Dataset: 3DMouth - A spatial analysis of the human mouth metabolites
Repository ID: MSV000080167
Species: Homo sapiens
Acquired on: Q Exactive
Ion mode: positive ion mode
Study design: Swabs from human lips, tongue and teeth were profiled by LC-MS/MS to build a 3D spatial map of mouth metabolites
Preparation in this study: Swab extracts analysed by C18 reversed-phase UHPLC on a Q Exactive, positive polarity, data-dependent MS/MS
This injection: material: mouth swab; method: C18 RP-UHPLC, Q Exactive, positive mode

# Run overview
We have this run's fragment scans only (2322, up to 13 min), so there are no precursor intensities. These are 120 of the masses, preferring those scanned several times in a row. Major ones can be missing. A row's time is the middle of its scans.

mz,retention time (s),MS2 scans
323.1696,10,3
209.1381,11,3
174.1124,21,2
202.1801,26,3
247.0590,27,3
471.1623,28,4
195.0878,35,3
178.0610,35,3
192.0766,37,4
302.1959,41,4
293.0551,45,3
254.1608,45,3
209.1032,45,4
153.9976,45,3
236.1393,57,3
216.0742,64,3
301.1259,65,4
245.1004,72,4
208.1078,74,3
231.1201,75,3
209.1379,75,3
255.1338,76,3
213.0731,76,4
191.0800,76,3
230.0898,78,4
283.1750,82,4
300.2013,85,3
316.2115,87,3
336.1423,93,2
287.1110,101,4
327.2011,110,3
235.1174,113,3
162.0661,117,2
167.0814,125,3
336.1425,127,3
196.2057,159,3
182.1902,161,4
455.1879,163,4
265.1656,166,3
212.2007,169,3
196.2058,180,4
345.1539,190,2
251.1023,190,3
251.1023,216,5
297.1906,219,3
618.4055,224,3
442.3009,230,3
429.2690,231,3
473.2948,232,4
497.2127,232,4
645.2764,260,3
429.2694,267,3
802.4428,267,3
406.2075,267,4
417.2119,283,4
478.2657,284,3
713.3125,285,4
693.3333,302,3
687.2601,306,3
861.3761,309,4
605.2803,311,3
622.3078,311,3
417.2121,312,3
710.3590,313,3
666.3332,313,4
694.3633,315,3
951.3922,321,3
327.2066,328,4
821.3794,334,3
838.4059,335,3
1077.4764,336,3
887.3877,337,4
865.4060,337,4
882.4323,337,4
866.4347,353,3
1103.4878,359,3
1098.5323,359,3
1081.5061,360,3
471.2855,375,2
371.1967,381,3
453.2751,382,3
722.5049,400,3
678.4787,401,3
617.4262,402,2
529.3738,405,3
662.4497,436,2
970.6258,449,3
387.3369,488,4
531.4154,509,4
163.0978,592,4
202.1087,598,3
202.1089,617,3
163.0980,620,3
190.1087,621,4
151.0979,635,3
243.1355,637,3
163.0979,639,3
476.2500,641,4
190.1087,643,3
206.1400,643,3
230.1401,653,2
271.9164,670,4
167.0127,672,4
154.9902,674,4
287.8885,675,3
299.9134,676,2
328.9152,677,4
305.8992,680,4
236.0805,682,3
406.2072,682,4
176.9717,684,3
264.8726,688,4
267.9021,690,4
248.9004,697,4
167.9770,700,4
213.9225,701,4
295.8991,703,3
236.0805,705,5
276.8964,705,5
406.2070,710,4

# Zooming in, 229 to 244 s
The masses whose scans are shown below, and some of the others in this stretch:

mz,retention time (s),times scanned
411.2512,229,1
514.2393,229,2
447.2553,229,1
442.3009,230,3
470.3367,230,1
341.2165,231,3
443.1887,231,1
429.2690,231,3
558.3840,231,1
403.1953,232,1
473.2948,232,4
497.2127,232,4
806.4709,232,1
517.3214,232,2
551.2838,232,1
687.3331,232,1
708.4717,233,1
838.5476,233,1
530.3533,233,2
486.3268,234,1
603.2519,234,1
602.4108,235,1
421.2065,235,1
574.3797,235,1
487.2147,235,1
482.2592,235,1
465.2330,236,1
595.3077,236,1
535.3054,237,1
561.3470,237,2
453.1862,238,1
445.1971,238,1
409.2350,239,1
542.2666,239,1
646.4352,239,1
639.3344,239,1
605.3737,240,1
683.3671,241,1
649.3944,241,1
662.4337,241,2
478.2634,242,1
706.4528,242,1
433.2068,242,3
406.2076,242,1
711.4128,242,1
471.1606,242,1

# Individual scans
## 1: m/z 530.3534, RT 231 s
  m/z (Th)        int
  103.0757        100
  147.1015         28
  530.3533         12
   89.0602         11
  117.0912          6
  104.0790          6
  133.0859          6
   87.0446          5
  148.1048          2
Tentatively C=CCOCCOCCOCCOCCOCCOCCOCCOCCOCCOCCOC (C24H48O11, [M+NH4]+). Class: Organooxygen compounds.
Ranked candidates for C24H48O11 [M+NH4]+:
C=CCOCCOCCOCCOCCOCCOCCOCCOCCOCCOCCOC 0.55
C=COCCCOCCOCCOCCOCCOCCOCCOCCOCCOCCOC 0.03
something else 0.42

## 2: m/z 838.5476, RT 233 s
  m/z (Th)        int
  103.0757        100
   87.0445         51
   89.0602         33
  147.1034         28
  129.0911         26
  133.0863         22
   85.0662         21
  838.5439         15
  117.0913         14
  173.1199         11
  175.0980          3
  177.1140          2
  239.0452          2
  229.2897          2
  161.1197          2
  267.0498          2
By mass alone: 89.0602 C4H9O2+, 87.0445 C4H7O2+. Commonly read as 89.0602 (polyethylene glycol unit), though other structures fit.

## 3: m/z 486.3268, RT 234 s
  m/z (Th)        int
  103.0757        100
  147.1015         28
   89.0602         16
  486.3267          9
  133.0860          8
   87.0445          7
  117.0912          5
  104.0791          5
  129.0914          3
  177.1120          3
Tentatively C=CCOCCOCCOCCOCCOCCOCCOCCOCCOCCOC (C22H44O10, [M+NH4]+).
Ranked candidates for C22H44O10 [M+NH4]+:
C=CCOCCOCCOCCOCCOCCOCCOCCOCCOCCOC 0.60
something else 0.40

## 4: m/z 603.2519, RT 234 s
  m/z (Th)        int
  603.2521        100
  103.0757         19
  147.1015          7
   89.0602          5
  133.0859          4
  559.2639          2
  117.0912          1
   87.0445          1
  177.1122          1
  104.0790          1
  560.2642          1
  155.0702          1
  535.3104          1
Formula candidates: C24H43O17+ 0.23. By mass alone: 89.0602 C4H9O2+, 87.0445 C4H7O2+. Commonly read as 89.0602 (polyethylene glycol unit), though other structures fit.

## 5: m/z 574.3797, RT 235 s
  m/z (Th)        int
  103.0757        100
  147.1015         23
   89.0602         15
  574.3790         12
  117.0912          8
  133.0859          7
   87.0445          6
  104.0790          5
Tentatively C=CCOCCOCCOCCOCCOCCOCCOCCOCCOCCOCCOCCOC (C26H52O12, [M+NH4]+).
Ranked candidates for C26H52O12 [M+NH4]+:
C=CCOCCOCCOCCOCCOCCOCCOCCOCCOCCOCCOCCOC 0.50
COCCOCCOCCOCCOCCOCCOCCOCCOCCOCCOC1CCCCO1 0.06
COCCOCCOCCOCCOCCOCCOCCOCCOCCOCCC(=O)OC(C)(C)C 0.05
something else 0.39

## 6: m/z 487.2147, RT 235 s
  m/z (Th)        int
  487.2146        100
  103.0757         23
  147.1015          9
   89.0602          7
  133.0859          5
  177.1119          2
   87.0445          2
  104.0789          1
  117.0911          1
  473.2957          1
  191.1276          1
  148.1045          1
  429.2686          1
Ion C21H36NaO11+, likely [M+Na]+ of C21H36O11; structure open. Another ion of the same compound would help confirm this.

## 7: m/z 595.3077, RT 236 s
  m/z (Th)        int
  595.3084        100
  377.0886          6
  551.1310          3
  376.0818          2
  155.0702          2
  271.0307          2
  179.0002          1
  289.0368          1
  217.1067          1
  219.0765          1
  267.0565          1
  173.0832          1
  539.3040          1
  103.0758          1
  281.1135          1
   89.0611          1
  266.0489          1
Appears at about the same time as scan 5, and the two masses fit one molecule, C26H52O12, as [M+NH4]+ there and [M+K]+ here. That would make the ion C26H52KO12+.

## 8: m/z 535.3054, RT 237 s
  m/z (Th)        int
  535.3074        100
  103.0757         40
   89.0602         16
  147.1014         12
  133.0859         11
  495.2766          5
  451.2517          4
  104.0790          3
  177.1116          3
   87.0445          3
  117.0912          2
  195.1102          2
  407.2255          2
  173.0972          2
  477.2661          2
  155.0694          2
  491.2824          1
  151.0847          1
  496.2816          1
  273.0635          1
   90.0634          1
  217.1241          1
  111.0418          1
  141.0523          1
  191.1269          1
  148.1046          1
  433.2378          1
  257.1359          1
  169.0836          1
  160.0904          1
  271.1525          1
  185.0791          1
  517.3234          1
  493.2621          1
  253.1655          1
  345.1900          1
Comes out with scan 1, and the two masses fit one molecule, C24H48O11, as [M+NH4]+ there and [M+Na]+ here. The ion is then C24H48NaO11+.

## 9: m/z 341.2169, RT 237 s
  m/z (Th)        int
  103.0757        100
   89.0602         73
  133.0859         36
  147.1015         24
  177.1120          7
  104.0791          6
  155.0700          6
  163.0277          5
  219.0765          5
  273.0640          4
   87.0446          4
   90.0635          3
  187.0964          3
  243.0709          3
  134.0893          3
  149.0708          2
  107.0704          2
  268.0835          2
Assigned product ions: 103.0757 C5H11O2+, 89.0602 C4H9O2+. Tentatively COCCOCCOCCOCCOCCOCCOCCO or a related isomer (C15H32O8, [M+H]+). Class: Organooxygen compounds.
Ranked candidates for C15H32O8 [M+H]+:
COCCOCCOCCOCCOCCOCCOCCO 0.49
something else 0.51

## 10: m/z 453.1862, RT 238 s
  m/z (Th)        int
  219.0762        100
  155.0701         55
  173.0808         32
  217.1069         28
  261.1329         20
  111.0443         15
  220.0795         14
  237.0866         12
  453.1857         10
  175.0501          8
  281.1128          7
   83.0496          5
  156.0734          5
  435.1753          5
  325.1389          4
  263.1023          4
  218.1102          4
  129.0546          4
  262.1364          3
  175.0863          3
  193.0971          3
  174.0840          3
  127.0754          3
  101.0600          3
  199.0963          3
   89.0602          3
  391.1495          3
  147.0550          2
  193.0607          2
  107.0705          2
Formula candidates: C21H29N2O9+ 0.75. If right, neutral C21H28N2O9, [M+H]+. By mass alone: 83.0496 C5H7O+.

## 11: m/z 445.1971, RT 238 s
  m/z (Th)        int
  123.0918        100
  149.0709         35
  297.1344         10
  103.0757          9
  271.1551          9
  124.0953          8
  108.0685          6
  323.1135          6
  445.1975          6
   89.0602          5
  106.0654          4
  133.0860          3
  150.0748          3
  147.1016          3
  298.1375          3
Formula candidates: C23H29N2O7+ 0.54. If right, neutral C23H28N2O7, [M+H]+. By mass alone: 123.0918 C7H11N2+.

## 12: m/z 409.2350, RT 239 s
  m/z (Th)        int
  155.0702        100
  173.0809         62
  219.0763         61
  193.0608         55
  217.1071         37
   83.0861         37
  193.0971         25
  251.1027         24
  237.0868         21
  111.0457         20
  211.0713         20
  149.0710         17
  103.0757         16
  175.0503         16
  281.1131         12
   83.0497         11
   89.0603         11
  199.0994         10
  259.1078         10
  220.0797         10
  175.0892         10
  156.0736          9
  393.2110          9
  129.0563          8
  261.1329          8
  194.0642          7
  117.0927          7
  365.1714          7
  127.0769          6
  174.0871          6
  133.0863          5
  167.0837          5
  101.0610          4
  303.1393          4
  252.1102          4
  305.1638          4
Ion formula probably C21H33N2O6+.

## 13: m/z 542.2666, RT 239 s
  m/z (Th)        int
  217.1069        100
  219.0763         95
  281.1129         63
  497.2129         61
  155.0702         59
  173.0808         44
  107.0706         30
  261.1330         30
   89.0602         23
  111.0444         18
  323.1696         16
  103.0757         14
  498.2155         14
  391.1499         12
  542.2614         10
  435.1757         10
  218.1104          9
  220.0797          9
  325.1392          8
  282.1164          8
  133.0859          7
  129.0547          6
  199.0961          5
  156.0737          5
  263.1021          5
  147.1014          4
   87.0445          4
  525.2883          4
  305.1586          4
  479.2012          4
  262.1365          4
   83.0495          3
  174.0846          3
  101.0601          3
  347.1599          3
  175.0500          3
By mass alone: 107.0706 C4H11O3+, 89.0602 C4H9O2+. Commonly read as 89.0602 (polyethylene glycol unit), though other structures fit.

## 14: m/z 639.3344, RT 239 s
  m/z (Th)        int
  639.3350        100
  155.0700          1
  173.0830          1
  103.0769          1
Ion formula C28H56KO13+; adduct and structure open. Another ion of the same compound would help confirm this.

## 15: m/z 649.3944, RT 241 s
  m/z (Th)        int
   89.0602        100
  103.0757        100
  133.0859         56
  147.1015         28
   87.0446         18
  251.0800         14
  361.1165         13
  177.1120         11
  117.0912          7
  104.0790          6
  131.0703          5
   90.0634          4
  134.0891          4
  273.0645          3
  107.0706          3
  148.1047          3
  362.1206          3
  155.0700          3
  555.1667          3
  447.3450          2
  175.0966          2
By mass alone: 89.0602 C4H9O2+, 87.0446 C4H7O2+. Commonly read as 89.0602 (polyethylene glycol unit), though other structures fit.

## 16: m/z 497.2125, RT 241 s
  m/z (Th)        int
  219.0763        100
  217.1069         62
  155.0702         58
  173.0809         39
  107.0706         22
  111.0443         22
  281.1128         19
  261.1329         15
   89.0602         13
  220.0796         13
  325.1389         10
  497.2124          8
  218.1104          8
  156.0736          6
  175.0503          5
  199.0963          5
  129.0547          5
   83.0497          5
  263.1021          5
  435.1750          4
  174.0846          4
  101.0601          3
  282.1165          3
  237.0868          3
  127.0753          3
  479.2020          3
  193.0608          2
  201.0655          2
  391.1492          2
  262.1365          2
Likely magnesium adduct ion: MgC17H37N4O9S+.

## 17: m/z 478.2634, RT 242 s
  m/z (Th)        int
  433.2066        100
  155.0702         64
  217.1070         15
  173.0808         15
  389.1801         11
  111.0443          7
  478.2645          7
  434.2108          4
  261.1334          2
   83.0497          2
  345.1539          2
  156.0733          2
Ion formula probably C22H40NO10+. Another ion of the same compound would help confirm this.

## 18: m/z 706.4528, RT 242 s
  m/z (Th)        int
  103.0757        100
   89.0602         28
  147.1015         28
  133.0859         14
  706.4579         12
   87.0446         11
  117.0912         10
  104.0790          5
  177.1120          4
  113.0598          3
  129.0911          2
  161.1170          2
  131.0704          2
Ion formula probably C32H68NO15+.

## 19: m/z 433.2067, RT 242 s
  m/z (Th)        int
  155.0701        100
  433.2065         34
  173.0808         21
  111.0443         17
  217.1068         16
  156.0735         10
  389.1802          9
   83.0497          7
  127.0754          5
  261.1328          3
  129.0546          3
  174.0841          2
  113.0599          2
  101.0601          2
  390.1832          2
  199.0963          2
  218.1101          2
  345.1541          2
Tentatively 1,4,7,14,17,20-hexaoxacyclohexacosane-8,13,21,26-tetrone, O=C1CCCCC(=O)OCCOCCOC(=O)CCCCC(=O)OCCOCCO1 (C20H32O10, [M+H]+).
Ranked candidates for C20H32O10 [M+H]+:
1,4,7,14,17,20-hexaoxacyclohexacosane-8,13,21,26-tetrone, O=C1CCCCC(=O)OCCOCCOC(=O)CCCCC(=O)OCCOCCO1 0.67
something else 0.33

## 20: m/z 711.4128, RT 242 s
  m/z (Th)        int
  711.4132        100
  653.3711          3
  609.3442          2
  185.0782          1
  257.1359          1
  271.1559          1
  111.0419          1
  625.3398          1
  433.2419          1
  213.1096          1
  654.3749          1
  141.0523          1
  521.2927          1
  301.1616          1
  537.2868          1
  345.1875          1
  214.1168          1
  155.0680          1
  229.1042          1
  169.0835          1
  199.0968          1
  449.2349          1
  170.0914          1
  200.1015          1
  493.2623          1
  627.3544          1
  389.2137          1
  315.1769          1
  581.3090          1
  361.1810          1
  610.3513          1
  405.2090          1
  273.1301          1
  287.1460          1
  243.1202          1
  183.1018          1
Ion formula probably C32H64NaO15+.
Ranked candidates for C32H64O15 [M+Na]+:
C=CCOCCOCCOCCOCCOCCOCCOCCOCCOCCOCCOCCOCCOCCOCCOC 0.23
something else 0.77

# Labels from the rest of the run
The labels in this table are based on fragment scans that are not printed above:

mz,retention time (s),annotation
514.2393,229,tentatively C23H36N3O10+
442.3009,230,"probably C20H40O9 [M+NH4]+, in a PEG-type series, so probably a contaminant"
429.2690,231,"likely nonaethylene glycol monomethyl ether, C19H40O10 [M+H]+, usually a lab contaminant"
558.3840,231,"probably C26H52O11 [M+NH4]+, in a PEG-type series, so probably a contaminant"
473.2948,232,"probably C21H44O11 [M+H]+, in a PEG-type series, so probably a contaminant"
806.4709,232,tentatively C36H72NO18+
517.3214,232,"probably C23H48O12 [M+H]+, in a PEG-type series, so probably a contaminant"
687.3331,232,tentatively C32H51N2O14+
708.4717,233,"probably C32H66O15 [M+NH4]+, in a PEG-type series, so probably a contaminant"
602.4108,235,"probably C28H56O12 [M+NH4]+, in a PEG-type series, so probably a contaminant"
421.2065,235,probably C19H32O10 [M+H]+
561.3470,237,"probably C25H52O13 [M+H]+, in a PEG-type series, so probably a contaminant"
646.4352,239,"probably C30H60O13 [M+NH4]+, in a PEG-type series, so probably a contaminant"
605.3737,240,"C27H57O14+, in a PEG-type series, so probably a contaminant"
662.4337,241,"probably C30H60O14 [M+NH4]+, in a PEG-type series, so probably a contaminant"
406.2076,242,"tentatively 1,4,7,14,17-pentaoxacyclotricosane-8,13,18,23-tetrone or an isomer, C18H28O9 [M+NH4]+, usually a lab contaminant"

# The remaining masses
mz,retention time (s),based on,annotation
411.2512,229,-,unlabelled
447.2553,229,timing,"probably [M+Na]+ of the molecule that gives 442.3009 (C20H40O9), in a PEG-type series, so probably a contaminant"
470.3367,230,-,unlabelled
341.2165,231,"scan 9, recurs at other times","tentatively COCCOCCOCCOCCOCCOCCOCCO or an isomer, C15H32O8 [M+H]+, usually a lab contaminant (perhaps background, or a peak's tail)"
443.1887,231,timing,probably [M+Na]+ of the molecule that gives 421.2065 (C19H32O10)
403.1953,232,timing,probably [M+H-H2O]+ of the molecule that gives 421.2065 (C19H32O10)
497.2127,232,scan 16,probably a magnesium adduct ion
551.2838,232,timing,"probably [M+K]+ of the molecule that gives 530.3533 (tentatively C=CCOCCOCCOCCOCCOCCOCCOCCOCCOCCOCCOC), usually a lab contaminant"
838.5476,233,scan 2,unlabelled
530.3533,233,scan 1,"tentatively C=CCOCCOCCOCCOCCOCCOCCOCCOCCOCCOCCOC, C24H48O11 [M+NH4]+, usually a lab contaminant"
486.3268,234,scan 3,"tentatively C=CCOCCOCCOCCOCCOCCOCCOCCOCCOCCOC, C22H44O10 [M+NH4]+, usually a lab contaminant"
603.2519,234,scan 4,unlabelled
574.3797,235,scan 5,"tentatively C=CCOCCOCCOCCOCCOCCOCCOCCOCCOCCOCCOCCOC, C26H52O12 [M+NH4]+, usually a lab contaminant"
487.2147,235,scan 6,probably C21H36O11 [M+Na]+
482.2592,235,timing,probably [M+NH4]+ of the molecule that gives 487.2147 (C21H36O11)
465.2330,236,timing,probably [M+H]+ of the molecule that gives 487.2147 (C21H36O11)
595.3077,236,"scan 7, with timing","probably [M+K]+ of the molecule that gives 574.3797 (tentatively C=CCOCCOCCOCCOCCOCCOCCOCCOCCOCCOCCOCCOC), usually a lab contaminant"
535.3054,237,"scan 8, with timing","probably [M+Na]+ of the molecule that gives 530.3533 (tentatively C=CCOCCOCCOCCOCCOCCOCCOCCOCCOCCOCCOC), usually a lab contaminant"
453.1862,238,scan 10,unlabelled
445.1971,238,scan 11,unlabelled
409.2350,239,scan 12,tentatively C21H33N2O6+
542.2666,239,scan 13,unlabelled
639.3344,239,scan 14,"probably C28H56KO13+, in a PEG-type series, so probably a contaminant"
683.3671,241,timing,"probably [M+K]+ of the molecule that gives 662.4337 (C30H60O14), in a PEG-type series, so probably a contaminant"
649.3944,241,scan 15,unlabelled
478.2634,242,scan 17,tentatively C22H40NO10+
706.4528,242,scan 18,"tentatively C32H68NO15+, in a PEG-type series, so probably a contaminant"
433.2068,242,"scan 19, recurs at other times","tentatively 1,4,7,14,17,20-hexaoxacyclohexacosane-8,13,21,26-tetrone, C20H32O10 [M+H]+, usually a lab contaminant (perhaps background, or a peak's tail)"
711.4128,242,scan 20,tentatively C32H64NaO15+
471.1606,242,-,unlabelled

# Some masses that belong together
- At 230 s, 2 masses probably come from one molecule, C20H40O9, in a PEG-type series, so probably a contaminant: 442.3009 [M+NH4]+ and 447.2553 [M+Na]+.
- At 233 s, 3 masses probably come from one molecule, tentatively C=CCOCCOCCOCCOCCOCCOCCOCCOCCOCCOCCOC (C24H48O11), usually a lab contaminant: 530.3533 [M+NH4]+, 535.3054 [M+Na]+ and 551.2838 [M+K]+.
- At 235 s, 3 masses probably come from one molecule, C19H32O10: 421.2065 [M+H]+, 443.1887 [M+Na]+ and 403.1953 [M+H-H2O]+.
- At 235 s, 2 masses probably come from one molecule, tentatively C=CCOCCOCCOCCOCCOCCOCCOCCOCCOCCOCCOCCOC (C26H52O12), usually a lab contaminant: 574.3797 [M+NH4]+ and 595.3077 [M+K]+.
- At 235 s, 3 masses probably come from one molecule, C21H36O11: 487.2147 [M+Na]+, 465.2330 [M+H]+ and 482.2592 [M+NH4]+.
- At 241 s, 2 masses probably come from one molecule, C30H60O14, in a PEG-type series, so probably a contaminant: 662.4337 [M+NH4]+ and 683.3671 [M+K]+.